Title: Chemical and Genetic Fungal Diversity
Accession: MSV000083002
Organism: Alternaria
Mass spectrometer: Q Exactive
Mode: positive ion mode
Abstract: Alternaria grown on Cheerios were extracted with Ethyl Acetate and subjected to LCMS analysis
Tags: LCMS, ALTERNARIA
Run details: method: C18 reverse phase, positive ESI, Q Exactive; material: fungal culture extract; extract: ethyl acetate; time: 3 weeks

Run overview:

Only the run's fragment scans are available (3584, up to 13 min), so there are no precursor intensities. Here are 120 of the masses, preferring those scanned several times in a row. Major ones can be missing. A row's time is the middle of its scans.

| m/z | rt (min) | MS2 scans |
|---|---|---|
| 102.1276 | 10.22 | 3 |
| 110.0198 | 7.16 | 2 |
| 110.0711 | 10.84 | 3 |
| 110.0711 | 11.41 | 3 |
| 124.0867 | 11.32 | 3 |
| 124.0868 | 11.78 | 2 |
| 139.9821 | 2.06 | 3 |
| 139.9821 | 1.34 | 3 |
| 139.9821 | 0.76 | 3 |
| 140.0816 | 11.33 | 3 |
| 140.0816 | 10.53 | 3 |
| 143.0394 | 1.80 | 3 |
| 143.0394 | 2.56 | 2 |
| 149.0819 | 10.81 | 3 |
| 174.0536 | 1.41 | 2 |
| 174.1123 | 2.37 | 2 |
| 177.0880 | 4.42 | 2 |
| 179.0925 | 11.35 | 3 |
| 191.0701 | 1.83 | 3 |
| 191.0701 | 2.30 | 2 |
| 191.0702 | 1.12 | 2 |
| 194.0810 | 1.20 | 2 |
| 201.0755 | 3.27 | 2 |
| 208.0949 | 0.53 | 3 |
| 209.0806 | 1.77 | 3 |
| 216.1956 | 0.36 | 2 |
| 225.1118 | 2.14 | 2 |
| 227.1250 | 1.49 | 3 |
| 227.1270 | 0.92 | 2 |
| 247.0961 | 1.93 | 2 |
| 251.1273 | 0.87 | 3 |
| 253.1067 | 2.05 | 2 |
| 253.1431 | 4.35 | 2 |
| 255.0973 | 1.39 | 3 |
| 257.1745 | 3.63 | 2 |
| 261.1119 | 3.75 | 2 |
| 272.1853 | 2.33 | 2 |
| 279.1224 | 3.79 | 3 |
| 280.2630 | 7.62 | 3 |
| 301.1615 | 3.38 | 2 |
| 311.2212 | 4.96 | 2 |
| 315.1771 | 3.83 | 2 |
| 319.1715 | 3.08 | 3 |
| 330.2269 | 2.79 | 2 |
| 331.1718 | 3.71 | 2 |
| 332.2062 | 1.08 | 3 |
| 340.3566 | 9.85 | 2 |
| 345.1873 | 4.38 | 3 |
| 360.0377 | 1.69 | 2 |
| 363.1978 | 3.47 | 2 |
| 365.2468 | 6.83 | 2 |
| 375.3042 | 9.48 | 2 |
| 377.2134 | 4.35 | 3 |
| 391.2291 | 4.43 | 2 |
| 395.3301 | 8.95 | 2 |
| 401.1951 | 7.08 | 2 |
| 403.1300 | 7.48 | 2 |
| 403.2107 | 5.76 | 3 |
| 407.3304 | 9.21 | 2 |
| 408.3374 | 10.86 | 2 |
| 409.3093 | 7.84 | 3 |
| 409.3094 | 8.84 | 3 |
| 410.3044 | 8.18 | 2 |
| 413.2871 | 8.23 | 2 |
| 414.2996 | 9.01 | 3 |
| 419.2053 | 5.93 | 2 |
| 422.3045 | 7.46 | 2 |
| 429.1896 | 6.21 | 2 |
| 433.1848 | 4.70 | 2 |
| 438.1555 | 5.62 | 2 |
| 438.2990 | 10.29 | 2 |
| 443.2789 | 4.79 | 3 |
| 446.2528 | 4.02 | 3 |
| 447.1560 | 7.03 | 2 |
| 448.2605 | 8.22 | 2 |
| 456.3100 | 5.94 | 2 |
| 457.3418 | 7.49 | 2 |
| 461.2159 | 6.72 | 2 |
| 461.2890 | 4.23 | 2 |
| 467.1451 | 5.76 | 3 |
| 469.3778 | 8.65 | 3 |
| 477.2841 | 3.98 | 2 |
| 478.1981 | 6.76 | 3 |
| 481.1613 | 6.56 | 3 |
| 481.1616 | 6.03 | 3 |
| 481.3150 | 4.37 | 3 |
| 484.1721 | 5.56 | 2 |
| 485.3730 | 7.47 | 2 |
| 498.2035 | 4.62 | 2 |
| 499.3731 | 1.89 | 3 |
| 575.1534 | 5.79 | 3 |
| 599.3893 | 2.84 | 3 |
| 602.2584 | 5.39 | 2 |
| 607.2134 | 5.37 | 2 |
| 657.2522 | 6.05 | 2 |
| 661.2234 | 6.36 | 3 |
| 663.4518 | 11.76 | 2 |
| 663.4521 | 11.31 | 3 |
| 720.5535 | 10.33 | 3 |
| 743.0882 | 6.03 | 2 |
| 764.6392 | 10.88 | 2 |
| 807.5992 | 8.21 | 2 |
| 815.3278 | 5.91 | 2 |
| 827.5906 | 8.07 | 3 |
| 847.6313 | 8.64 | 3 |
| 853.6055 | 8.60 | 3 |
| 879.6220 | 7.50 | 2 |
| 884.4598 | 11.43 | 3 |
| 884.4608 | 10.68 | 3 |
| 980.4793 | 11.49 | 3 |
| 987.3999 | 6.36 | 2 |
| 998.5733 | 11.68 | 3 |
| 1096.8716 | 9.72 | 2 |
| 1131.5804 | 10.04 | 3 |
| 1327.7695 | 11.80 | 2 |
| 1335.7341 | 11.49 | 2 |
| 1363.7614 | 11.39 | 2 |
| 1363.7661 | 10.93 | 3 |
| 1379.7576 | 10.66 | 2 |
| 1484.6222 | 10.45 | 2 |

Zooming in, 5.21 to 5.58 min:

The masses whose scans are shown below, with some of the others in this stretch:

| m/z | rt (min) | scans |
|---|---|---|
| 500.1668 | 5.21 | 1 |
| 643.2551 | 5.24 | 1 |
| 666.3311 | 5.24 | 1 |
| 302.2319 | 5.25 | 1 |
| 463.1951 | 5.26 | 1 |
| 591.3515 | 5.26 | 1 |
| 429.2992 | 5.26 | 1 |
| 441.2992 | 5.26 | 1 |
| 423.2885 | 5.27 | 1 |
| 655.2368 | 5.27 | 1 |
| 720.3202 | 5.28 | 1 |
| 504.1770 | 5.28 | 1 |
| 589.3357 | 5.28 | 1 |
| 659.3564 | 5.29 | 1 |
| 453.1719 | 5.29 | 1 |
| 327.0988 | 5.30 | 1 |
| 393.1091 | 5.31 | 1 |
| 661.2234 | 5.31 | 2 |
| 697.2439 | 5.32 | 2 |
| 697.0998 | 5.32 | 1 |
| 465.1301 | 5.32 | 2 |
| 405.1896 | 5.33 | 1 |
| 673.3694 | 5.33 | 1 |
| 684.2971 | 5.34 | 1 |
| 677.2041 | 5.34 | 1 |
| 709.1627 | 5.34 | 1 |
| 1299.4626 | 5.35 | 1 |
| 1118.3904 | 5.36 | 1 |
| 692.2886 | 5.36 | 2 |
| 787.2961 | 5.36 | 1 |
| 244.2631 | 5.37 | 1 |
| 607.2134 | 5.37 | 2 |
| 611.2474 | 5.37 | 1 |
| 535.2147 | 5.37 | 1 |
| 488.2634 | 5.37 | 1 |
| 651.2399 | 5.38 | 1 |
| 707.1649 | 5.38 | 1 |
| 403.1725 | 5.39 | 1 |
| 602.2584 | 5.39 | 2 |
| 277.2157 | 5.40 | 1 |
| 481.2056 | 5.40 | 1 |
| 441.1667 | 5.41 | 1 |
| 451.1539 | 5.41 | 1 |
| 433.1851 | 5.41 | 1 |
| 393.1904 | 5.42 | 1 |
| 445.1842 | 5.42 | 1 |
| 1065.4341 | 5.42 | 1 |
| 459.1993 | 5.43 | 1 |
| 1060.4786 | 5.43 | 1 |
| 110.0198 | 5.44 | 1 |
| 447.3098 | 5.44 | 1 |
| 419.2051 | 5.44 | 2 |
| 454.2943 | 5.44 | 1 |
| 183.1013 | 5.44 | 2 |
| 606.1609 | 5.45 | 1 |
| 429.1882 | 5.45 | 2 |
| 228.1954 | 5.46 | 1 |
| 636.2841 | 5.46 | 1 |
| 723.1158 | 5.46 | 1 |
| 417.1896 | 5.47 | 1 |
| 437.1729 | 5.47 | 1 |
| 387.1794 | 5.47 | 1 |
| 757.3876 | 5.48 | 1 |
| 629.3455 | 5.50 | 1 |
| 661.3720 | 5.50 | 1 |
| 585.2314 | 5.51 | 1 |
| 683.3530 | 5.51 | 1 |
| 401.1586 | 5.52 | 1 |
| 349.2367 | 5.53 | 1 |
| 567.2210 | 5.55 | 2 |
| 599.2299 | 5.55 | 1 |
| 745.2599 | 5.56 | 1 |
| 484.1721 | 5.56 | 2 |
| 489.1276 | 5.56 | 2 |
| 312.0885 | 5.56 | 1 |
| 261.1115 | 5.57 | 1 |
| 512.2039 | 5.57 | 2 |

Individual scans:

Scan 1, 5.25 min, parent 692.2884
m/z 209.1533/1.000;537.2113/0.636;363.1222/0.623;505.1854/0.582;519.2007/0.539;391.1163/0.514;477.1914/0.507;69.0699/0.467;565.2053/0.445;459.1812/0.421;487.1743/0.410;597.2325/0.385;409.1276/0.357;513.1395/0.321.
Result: C34H46NO14+; most likely C34H42O14 as [M+NH4]+. No structure assigned. This ion alone may not settle the call.
Peaks:
69.0699: C5H9+
209.1533: C13H21O2+
363.1222: C22H19O5+
409.1276: C23H21O7+
565.2053: C31H33O10+
597.2325: C32H37O11+

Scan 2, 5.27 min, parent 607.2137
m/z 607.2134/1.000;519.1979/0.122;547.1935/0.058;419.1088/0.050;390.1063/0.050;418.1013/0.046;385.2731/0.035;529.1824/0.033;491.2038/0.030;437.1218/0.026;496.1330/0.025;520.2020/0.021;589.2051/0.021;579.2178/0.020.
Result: C31H36NaO11+; most likely C31H36O11 as [M+Na]+. No structure assigned.
Peaks:
390.1063: C21H19NaO6+•
418.1013: C22H19NaO7+•
419.1088: C22H20NaO7+
496.1330: C24H25NaO10+•
519.1979: C28H32NaO8+ (loss of C3H4O3)
529.1824: C29H30NaO8+ (loss of C2H6O3)
547.1935: C29H32NaO9+ (loss of C2H4O2)
579.2178: C30H36NaO10+ (loss of CO)
589.2051: C31H34NaO10+ (loss of H2O)
607.2134: C31H36NaO11+ precursor

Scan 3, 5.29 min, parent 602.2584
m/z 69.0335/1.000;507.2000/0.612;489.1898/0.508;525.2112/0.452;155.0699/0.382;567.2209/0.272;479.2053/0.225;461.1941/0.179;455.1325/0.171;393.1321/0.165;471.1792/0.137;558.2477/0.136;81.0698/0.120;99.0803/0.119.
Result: Comes out with scan 2, and the two masses fit one molecule, C31H36O11, as [M+Na]+ there and [M+NH4]+ here. The ion is then C31H40NO11+.
Peaks:
69.0335: C4H5O+
81.0698: C6H9+
99.0803: C6H11O+
155.0699: C8H11O3+
393.1321: C23H21O6+
455.1325: C24H23O9+
461.1941: C28H29O6+
471.1792: C29H27O6+
479.2053: C28H31O7+
489.1898: C29H29O7+
507.2000: C29H31O8+
525.2112: C29H33O9+ (loss of C2H7NO2)
567.2209: C31H35O10+ (loss of H2O + NH3)

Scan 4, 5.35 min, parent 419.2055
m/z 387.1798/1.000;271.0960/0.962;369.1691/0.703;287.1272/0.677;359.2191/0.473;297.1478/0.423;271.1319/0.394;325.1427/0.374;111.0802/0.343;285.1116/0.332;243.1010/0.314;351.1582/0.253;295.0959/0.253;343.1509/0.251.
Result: C23H31O7+; most likely C23H30O7 as [M+H]+. No structure assigned.
Peaks:
111.0802: C7H11O+
243.1010: C15H15O3+
271.0960: C16H15O4+
271.1319: C17H19O3+
285.1116: C17H17O4+
287.1272: C17H19O4+
297.1478: C19H21O3+
325.1427: C20H21O4+
351.1582: C22H23O4+
369.1691: C22H25O5+
387.1798: C22H27O6+ (loss of CH4O)

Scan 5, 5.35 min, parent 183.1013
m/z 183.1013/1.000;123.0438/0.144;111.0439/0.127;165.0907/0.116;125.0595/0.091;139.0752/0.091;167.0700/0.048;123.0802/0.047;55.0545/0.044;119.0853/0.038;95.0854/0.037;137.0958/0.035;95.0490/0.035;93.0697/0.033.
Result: C10H15O3+; most likely C10H14O3 as [M+H]+. No structure assigned.
Peaks:
55.0545: C4H7+
93.0697: C7H9+ (loss of C3H6O3)
95.0490: C6H7O+ (loss of C4H8O2)
95.0854: C7H11+ (loss of C3H4O3)
111.0439: C6H7O2+ (loss of C4H8O)
119.0853: C9H11+ (loss of CH2O2 + H2O)
123.0438: C7H7O2+ (loss of C3H8O)
123.0802: C8H11O+ (loss of C2H4O2)
125.0595: C7H9O2+ (loss of C3H6O)
137.0958: C9H13O+ (loss of CH2O2)
139.0752: C8H11O2+ (loss of C2H4O)
165.0907: C10H13O2+ (loss of H2O)
167.0700: C9H11O3+ (loss of CH4)
183.1013: C10H15O3+ precursor

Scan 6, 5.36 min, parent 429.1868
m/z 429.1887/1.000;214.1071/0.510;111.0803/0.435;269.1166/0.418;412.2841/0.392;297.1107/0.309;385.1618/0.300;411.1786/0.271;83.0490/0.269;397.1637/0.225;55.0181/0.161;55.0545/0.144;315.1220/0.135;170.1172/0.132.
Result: Best ion formula, uncertain: C22H30NaO7+. A better scan would help confirm this.
Peaks:
55.0181: C3H3O+
55.0545: C4H7+
83.0490: C5H7O+
111.0803: C7H11O+
269.1166: C17H17O3+
315.1220: C18H19O5+
385.1618: C20H26NaO6+ (loss of C2H4O)
411.1786: C22H28NaO6+ (loss of H2O)
429.1887: C22H30NaO7+ precursor

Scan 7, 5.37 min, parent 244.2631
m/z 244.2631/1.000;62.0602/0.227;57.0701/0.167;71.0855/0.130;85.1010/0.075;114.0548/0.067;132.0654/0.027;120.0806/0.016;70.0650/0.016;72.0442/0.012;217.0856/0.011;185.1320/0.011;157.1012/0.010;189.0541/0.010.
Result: C15H34NO+; most likely C15H33NO as [M+H]+. No structure assigned.
Chance of each structure for C15H33NO [M+H]+:
2-(tridecan-2-ylamino)ethanol, CCCCCCCCCCCC(C)NCCO, p=0.15
none of these, p=0.85
Peaks:
57.0701: C4H9+
62.0602: C2H8NO+
70.0650: C4H8N+
71.0855: C5H11+
85.1010: C6H13+
244.2631: C15H34NO+ precursor

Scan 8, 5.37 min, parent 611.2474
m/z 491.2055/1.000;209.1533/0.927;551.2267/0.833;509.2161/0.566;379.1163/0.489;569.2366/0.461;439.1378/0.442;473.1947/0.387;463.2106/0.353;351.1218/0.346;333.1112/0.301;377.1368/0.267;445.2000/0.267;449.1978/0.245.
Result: C33H39O11+; most likely C33H38O11 as [M+H]+. No structure assigned.
Peaks:
209.1533: C13H21O2+
333.1112: C21H17O4+
351.1218: C21H19O5+
377.1368: C23H21O5+
379.1163: C22H19O6+
439.1378: C24H23O8+
445.2000: C28H29O5+
463.2106: C28H31O6+
473.1947: C29H29O6+
491.2055: C29H31O7+
509.2161: C29H33O8+
551.2267: C31H35O9+ (loss of C2H4O2)
569.2366: C31H37O10+ (loss of C2H2O)

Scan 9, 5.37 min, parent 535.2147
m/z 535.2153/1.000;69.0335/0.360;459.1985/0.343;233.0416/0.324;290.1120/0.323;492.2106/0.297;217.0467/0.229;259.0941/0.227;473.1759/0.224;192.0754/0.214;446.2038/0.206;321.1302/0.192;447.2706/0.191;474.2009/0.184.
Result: Candidate ion formulas, none certain: C26H30F3N4O5+, score 0.08. Mass differences fit HNCO to 492.2106. Fragments with one fitting formula: 69.0335 C4H5O+.

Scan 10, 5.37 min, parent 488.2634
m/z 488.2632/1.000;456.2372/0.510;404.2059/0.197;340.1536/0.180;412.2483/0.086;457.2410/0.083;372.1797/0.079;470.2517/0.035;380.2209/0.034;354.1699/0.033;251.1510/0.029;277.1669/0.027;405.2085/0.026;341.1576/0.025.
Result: Formula C27H37NO7 ([M+H]+), rings plus double bonds: 10. No structure assigned.
Peaks:
340.1536: C20H22NO4+
354.1699: C21H24NO4+
372.1797: C21H26NO5+
380.2209: C24H30NO3+
404.2059: C22H30NO6+ (loss of C5H8O)
412.2483: C25H34NO4+ (loss of C2H4O3)
456.2372: C26H34NO6+ (loss of CH4O)
470.2517: C27H36NO6+ (loss of H2O)
488.2632: C27H38NO7+ precursor

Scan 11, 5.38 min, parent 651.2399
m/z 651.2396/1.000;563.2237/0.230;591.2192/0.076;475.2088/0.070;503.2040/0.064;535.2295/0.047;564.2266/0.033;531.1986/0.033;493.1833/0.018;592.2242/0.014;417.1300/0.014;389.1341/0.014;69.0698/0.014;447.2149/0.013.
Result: C33H40NaO12+; most likely C33H40O12 as [M+Na]+. No structure assigned.
Peaks:
69.0698: C5H9+
389.1341: C22H22NaO5+
417.1300: C23H22NaO6+
475.2088: C27H32NaO6+
535.2295: C29H36NaO8+
563.2237: C30H36NaO9+ (loss of C3H4O3)
591.2192: C31H36NaO10+ (loss of C2H4O2)
651.2396: C33H40NaO12+ precursor

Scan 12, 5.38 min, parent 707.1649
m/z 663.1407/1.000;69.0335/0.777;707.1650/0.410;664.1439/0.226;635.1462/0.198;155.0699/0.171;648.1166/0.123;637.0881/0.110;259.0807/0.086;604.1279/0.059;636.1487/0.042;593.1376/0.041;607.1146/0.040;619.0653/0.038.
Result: Fragments with one fitting formula: 155.0699 C8H11O3+, 69.0335 C4H5O+.

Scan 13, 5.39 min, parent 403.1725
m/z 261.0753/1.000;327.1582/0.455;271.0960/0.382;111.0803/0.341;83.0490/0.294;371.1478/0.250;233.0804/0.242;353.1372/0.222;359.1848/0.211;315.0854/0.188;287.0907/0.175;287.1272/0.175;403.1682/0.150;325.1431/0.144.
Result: Mass differences fit CH4O to 371.1478. Fragments with one fitting formula: 111.0803 C7H11O+, 83.0490 C5H7O+.

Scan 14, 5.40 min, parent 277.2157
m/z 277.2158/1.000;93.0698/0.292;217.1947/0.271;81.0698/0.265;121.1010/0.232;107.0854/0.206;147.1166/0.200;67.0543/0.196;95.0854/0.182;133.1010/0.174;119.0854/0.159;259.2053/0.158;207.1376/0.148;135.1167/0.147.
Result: The ion is C18H29O2+. Class: Fatty Acyls.
Peaks:
67.0543: C5H7+
81.0698: C6H9+
93.0698: C7H9+
95.0854: C7H11+
107.0854: C8H11+
119.0854: C9H11+
121.1010: C9H13+
133.1010: C10H13+
135.1167: C10H15+
147.1166: C11H15+
207.1376: C13H19O2+ (loss of C5H10)
217.1947: C16H25+ (loss of C2H4O2)
259.2053: C18H27O+ (loss of H2O)
277.2158: C18H29O2+ precursor

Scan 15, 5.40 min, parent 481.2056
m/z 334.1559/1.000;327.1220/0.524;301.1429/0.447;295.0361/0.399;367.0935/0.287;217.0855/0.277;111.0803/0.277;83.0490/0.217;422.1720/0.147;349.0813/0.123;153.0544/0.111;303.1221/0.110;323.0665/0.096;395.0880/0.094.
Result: Mass differences fit C6H12O6 to 301.1429. Fragments with one fitting formula: 153.0544 C8H9O3+, 111.0803 C7H11O+, 83.0490 C5H7O+.

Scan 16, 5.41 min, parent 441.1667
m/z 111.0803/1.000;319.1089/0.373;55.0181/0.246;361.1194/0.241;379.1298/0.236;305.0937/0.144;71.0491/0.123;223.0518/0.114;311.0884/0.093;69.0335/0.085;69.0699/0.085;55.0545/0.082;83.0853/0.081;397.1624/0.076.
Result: Candidate ion formulas, none certain: C21H30O8P+, score 0.73; C26H26NaO5+, score 0.12. If right, neutral C21H29O8P, [M+H]+. Assuming C21H30O8P+: fragments: 379.1298 C19H24O6P+, 361.1194 C19H22O5P+, 319.1089 C17H20O4P+, 311.0884 C11H20O8P+, 305.0937 C16H18O4P+, 223.0518 C11H12O3P+, 111.0803 C7H11O+, 83.0853 C6H11+, 71.0491 C4H7O+, 69.0699 C5H9+, 69.0335 C4H5O+, 55.0545 C4H7+, 55.0181 C3H3O+.

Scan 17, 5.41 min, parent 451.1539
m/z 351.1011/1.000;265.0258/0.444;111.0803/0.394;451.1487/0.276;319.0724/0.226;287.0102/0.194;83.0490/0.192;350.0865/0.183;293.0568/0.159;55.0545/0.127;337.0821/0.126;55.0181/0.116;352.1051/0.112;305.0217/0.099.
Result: Fragments with one fitting formula: 111.0803 C7H11O+, 83.0490 C5H7O+, 55.0545 C4H7+, 55.0181 C3H3O+.

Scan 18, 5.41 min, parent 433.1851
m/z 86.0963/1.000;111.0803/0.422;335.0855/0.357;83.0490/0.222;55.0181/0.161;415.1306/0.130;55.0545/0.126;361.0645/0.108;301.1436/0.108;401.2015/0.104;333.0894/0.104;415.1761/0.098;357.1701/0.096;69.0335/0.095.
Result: Mass differences fit C5H8O4 to 301.1436. Fragments with one fitting formula: 111.0803 C7H11O+, 86.0963 C5H12N+, 83.0490 C5H7O+, 69.0335 C4H5O+, 55.0545 C4H7+, 55.0181 C3H3O+.

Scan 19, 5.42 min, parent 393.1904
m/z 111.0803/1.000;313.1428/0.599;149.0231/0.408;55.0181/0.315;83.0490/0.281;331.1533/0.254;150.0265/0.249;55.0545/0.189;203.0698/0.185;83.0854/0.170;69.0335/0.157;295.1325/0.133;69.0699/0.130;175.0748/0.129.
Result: C21H29O7+; most likely C21H28O7 as [M+H]+. No structure assigned.
Peaks:
55.0181: C3H3O+
55.0545: C4H7+
69.0335: C4H5O+
69.0699: C5H9+
83.0490: C5H7O+
83.0854: C6H11+
111.0803: C7H11O+
149.0231: C8H5O3+
175.0748: C11H11O2+
203.0698: C12H11O3+
295.1325: C19H19O3+
313.1428: C19H21O4+
331.1533: C19H23O5+ (loss of C2H6O2)

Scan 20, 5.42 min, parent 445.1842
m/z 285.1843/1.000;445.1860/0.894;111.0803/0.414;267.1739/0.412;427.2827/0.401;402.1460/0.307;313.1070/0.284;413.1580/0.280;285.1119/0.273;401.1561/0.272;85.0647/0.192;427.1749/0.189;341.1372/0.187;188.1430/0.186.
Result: Best ion formula, uncertain: C24H29O8+.
Peaks:
85.0647: C5H9O+
111.0803: C7H11O+
267.1739: C19H23O+
285.1119: C17H17O4+
285.1843: C19H25O2+
313.1070: C18H17O5+
341.1372: C20H21O5+
413.1580: C23H25O7+ (loss of CH4O)
427.1749: C24H27O7+ (loss of H2O)
445.1860: C24H29O8+ precursor

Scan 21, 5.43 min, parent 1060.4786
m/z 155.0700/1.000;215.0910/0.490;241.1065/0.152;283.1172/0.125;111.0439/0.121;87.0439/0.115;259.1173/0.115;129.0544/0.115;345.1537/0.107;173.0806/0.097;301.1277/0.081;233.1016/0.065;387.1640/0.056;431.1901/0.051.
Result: Fragments with one fitting formula: 155.0700 C8H11O3+, 129.0544 C6H9O3+, 111.0439 C6H7O2+, 87.0439 C4H7O2+.

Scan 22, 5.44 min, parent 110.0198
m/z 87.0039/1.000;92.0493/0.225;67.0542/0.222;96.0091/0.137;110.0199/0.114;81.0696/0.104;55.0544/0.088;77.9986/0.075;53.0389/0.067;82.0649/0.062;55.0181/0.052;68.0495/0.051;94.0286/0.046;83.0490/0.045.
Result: Fragments with one fitting formula: 55.0181 C3H3O+.

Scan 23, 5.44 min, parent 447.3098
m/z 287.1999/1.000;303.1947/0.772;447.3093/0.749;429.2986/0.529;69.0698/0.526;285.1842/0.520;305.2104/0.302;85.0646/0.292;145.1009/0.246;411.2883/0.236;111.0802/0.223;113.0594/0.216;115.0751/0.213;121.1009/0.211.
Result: The ion is C27H43O5+.
Peaks:
69.0698: C5H9+
85.0646: C5H9O+
111.0802: C7H11O+
113.0594: C6H9O2+
115.0751: C6H11O2+
121.1009: C9H13+
145.1009: C11H13+
285.1842: C19H25O2+
287.1999: C19H27O2+
303.1947: C19H27O3+
305.2104: C19H29O3+
411.2883: C27H39O3+ (loss of 2 H2O)
429.2986: C27H41O4+ (loss of H2O)
447.3093: C27H43O5+ precursor

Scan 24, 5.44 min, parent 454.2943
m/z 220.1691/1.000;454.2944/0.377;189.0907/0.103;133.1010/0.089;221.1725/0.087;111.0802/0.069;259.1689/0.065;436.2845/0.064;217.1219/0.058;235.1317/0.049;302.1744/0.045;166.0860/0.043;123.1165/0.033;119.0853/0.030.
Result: The ion is C28H40NO4+.
Peaks:
111.0802: C7H11O+
133.1010: C10H13+
166.0860: C9H12NO2+
189.0907: C12H13O2+
217.1219: C14H17O2+
220.1691: C14H22NO+
235.1317: C14H19O3+
259.1689: C17H23O2+
302.1744: C18H24NO3+
436.2845: C28H38NO3+ (loss of H2O)
454.2944: C28H40NO4+ precursor

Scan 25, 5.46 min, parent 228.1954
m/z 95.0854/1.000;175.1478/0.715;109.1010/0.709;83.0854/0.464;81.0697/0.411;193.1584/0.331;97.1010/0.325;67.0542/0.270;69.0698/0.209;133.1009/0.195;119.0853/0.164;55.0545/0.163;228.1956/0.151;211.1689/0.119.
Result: The ion is C13H26NO2+.
Peaks:
55.0545: C4H7+
67.0542: C5H7+
69.0698: C5H9+
81.0697: C6H9+
83.0854: C6H11+
95.0854: C7H11+
97.1010: C7H13+
109.1010: C8H13+
119.0853: C9H11+
133.1009: C10H13+
175.1478: C13H19+ (loss of 2 H2O + NH3)
193.1584: C13H21O+ (loss of H2O + NH3)
211.1689: C13H23O2+ (loss of NH3)
228.1956: C13H26NO2+ precursor

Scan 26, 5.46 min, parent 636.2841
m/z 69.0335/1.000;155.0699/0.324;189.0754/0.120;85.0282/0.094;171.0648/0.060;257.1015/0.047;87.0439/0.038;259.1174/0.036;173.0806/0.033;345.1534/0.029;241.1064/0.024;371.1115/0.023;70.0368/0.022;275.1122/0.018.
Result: Candidate ion formulas, none certain: C28H46NO15+, score 0.71. If right, neutral C28H42O15, [M+NH4]+. Assuming C28H46NO15+: peaks explained: 257.1015 C12H17O6+, 189.0754 C8H13O5+, 171.0648 C8H11O4+, 155.0699 C8H11O3+, 85.0282 C4H5O2+, 69.0335 C4H5O+.

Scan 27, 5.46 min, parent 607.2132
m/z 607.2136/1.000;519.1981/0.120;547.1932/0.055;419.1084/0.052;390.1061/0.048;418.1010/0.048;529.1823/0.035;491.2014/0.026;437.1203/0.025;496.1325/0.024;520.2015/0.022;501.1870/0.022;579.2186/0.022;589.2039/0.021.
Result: C31H36NaO11+; most likely C31H36O11 as [M+Na]+. No structure assigned.
Peaks:
390.1061: C21H19NaO6+•
418.1010: C22H19NaO7+•
419.1084: C22H20NaO7+
437.1203: C22H22NaO8+
491.2014: C27H32NaO7+
496.1325: C24H25NaO10+•
501.1870: C28H30NaO7+
519.1981: C28H32NaO8+ (loss of C3H4O3)
529.1823: C29H30NaO8+ (loss of C2H6O3)
547.1932: C29H32NaO9+ (loss of C2H4O2)
579.2186: C30H36NaO10+ (loss of CO)
589.2039: C31H34NaO10+ (loss of H2O)
607.2136: C31H36NaO11+ precursor

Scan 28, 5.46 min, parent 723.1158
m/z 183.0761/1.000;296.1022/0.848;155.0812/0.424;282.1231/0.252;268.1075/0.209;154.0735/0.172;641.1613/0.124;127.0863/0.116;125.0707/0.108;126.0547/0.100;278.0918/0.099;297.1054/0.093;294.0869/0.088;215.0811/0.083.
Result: Fragments with one fitting formula: 155.0812 C7H11N2O2+, 127.0863 C6H11N2O+, 126.0547 C6H8NO2+, 125.0707 C6H9N2O+.

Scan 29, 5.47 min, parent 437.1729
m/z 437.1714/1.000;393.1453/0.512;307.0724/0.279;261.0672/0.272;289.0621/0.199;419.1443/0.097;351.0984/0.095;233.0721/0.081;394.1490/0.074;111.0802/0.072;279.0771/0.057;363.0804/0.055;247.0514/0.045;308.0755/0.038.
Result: Fragments with one fitting formula: 111.0802 C7H11O+.

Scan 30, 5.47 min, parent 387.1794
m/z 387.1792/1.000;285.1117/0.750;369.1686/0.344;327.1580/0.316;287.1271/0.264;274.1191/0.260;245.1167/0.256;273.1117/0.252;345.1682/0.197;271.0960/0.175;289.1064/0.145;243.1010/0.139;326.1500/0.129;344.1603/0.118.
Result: The ion is C22H27O6+.
Peaks:
243.1010: C15H15O3+
245.1167: C15H17O3+
271.0960: C16H15O4+
273.1117: C16H17O4+
274.1191: C16H18O4+•
285.1117: C17H17O4+
287.1271: C17H19O4+
289.1064: C16H17O5+ (loss of C6H10O)
326.1500: C20H22O4+•
327.1580: C20H23O4+ (loss of C2H4O2)
344.1603: C20H24O5+•
345.1682: C20H25O5+ (loss of C2H2O)
369.1686: C22H25O5+ (loss of H2O)
387.1792: C22H27O6+ precursor

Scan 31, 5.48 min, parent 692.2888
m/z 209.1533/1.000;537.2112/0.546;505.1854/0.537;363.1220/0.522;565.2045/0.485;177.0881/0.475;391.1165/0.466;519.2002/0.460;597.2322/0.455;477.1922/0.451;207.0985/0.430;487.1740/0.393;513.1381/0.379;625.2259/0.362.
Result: Best ion formula, uncertain: C34H46NO14+. This ion alone may not settle the call.
Peaks:
209.1533: C13H21O2+
363.1220: C22H19O5+
565.2045: C31H33O10+
597.2322: C32H37O11+
625.2259: C33H37O12+

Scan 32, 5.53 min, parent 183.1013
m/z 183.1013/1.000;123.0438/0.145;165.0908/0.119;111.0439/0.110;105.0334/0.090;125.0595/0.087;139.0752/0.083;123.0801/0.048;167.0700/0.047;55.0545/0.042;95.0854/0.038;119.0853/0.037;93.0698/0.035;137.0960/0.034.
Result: The ion is C10H15O3+.
Peaks:
55.0545: C4H7+
93.0698: C7H9+ (loss of C3H6O3)
95.0854: C7H11+ (loss of C3H4O3)
105.0334: C7H5O+
111.0439: C6H7O2+ (loss of C4H8O)
119.0853: C9H11+ (loss of CH2O2 + H2O)
123.0438: C7H7O2+ (loss of C3H8O)
123.0801: C8H11O+ (loss of C2H4O2)
125.0595: C7H9O2+ (loss of C3H6O)
137.0960: C9H13O+ (loss of CH2O2)
139.0752: C8H11O2+ (loss of C2H4O)
165.0908: C10H13O2+ (loss of H2O)
167.0700: C9H11O3+ (loss of CH4)
183.1013: C10H15O3+ precursor

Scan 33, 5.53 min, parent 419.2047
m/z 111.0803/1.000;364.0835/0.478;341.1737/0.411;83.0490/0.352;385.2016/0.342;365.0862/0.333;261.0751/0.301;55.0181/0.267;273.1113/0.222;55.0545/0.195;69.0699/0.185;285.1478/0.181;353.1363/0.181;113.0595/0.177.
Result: C21H32NaO7+; most likely C21H32O7 as [M+Na]+. No structure assigned. A better scan would help confirm this.
Peaks:
55.0181: C3H3O+
55.0545: C4H7+
69.0699: C5H9+
83.0490: C5H7O+
111.0803: C7H11O+
113.0595: C6H9O2+
285.1478: C18H21O3+
341.1737: C21H25O4+

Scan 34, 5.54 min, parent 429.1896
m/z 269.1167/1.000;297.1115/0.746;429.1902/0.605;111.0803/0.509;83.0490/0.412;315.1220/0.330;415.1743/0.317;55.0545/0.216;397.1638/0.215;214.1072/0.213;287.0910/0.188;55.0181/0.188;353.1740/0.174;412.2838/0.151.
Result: Best ion formula, uncertain: C24H29O7+.
Peaks:
55.0181: C3H3O+
55.0545: C4H7+
83.0490: C5H7O+
111.0803: C7H11O+
269.1167: C17H17O3+
287.0910: C16H15O5+
297.1115: C18H17O4+
315.1220: C18H19O5+
353.1740: C22H25O4+ (loss of C2H4O3)
397.1638: C23H25O6+ (loss of CH4O)
415.1743: C23H27O7+ (loss of CH2)
429.1902: C24H29O7+ precursor

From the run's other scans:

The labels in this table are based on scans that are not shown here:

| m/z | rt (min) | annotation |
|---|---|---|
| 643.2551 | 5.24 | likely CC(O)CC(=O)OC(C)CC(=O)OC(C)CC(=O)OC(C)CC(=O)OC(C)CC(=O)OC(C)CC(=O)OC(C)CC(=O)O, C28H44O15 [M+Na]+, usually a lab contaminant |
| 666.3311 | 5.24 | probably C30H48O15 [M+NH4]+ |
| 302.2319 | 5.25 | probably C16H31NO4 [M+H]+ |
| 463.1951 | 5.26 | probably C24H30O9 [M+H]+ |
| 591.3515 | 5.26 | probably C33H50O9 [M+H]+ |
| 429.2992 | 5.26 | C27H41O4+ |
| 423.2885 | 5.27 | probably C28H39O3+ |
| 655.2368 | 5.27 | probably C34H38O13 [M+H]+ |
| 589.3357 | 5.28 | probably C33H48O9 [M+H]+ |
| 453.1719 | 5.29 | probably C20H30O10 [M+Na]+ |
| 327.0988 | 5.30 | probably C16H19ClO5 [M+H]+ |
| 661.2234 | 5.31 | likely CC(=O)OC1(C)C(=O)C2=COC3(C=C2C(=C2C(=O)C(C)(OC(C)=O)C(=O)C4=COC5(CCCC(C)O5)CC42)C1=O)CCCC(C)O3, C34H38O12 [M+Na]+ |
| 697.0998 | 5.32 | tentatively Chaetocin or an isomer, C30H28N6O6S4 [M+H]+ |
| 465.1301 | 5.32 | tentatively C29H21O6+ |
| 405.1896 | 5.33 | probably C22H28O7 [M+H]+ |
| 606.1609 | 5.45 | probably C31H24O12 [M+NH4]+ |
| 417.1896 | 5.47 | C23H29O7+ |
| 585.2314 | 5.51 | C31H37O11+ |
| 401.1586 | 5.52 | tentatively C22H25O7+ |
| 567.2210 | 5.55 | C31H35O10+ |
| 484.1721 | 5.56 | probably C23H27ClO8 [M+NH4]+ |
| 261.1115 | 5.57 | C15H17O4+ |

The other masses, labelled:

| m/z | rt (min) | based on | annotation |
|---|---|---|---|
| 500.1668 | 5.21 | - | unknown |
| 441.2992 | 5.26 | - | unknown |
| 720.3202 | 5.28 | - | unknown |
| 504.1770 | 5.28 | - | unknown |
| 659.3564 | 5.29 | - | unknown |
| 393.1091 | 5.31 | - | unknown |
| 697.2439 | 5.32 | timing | probably [M+Na]+ of the molecule that gives 692.2886 (C34H42O14) |
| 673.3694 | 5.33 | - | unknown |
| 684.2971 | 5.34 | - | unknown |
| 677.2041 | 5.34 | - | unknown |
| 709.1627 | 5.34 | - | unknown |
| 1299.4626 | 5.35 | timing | probably [2M+Na]+ of the molecule that gives 661.2234 (C34H38O12) |
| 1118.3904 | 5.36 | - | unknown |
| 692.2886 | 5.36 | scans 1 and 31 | probably C34H42O14 [M+NH4]+ |
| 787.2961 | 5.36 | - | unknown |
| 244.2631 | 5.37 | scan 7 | probably C15H33NO [M+H]+ |
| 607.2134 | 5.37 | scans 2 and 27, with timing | probably [M+Na]+ of the molecule that gives 602.2584 (C31H36O11) |
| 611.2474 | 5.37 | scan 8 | probably C33H38O11 [M+H]+ |
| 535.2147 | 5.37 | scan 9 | unknown |
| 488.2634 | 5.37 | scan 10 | probably C27H37NO7 [M+H]+ |
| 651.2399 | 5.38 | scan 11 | probably C33H40O12 [M+Na]+ |
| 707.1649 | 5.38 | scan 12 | unknown |
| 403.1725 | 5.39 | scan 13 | unknown |
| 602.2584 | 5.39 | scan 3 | probably C31H36O11 [M+NH4]+ |
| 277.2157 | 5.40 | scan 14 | C18H29O2+ |
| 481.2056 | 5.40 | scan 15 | unknown |
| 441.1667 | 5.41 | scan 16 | unknown |
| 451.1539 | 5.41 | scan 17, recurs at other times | unknown (perhaps background, or a peak's tail) |
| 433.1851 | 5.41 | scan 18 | unknown |
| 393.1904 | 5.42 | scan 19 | probably C21H28O7 [M+H]+ |
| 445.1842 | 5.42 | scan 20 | tentatively C24H29O8+ |
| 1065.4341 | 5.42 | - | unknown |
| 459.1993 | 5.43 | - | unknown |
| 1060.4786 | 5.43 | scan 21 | unknown |
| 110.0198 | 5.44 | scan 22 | unknown |
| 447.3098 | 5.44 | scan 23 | C27H43O5+ |
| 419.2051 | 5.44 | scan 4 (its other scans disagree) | probably C23H30O7 [M+H]+ |
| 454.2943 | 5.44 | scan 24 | C28H40NO4+ |
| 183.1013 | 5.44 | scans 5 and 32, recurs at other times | probably C10H14O3 [M+H]+ (perhaps background, or a peak's tail) |
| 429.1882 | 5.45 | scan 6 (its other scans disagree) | tentatively C22H30NaO7+ |
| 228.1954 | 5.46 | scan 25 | C13H26NO2+ |
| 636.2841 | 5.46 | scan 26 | unknown |
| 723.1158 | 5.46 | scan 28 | unknown |
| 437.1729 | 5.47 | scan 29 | unknown |
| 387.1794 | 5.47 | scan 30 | C22H27O6+ |
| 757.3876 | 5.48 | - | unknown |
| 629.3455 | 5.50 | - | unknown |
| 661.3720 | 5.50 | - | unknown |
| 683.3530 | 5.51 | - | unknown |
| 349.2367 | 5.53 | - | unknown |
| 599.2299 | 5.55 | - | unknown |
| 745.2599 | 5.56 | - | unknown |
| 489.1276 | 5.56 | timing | probably [M+Na]+ of the molecule that gives 484.1721 (C23H27ClO8) |
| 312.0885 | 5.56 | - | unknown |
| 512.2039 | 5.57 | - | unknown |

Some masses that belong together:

- At 5.31 min, 2 masses probably come from one molecule, likely CC(=O)OC1(C)C(=O)C2=COC3(C=C2C(=C2C(=O)C(C)(OC(C)=O)C(=O)C4=COC5(CCCC(C)O5)CC42)C1=O)CCCC(C)O3 (C34H38O12): 661.2234 [M+Na]+ and 1299.4626 [2M+Na]+.
- At 5.36 min, 2 masses probably come from one molecule, C34H42O14: 692.2886 [M+NH4]+ and 697.2439 [M+Na]+.
- At 5.39 min, 2 masses probably come from one molecule, C31H36O11: 602.2584 [M+NH4]+ and 607.2134 [M+Na]+.
- At 5.56 min, 2 masses probably come from one molecule, C23H27ClO8: 484.1721 [M+NH4]+ and 489.1276 [M+Na]+.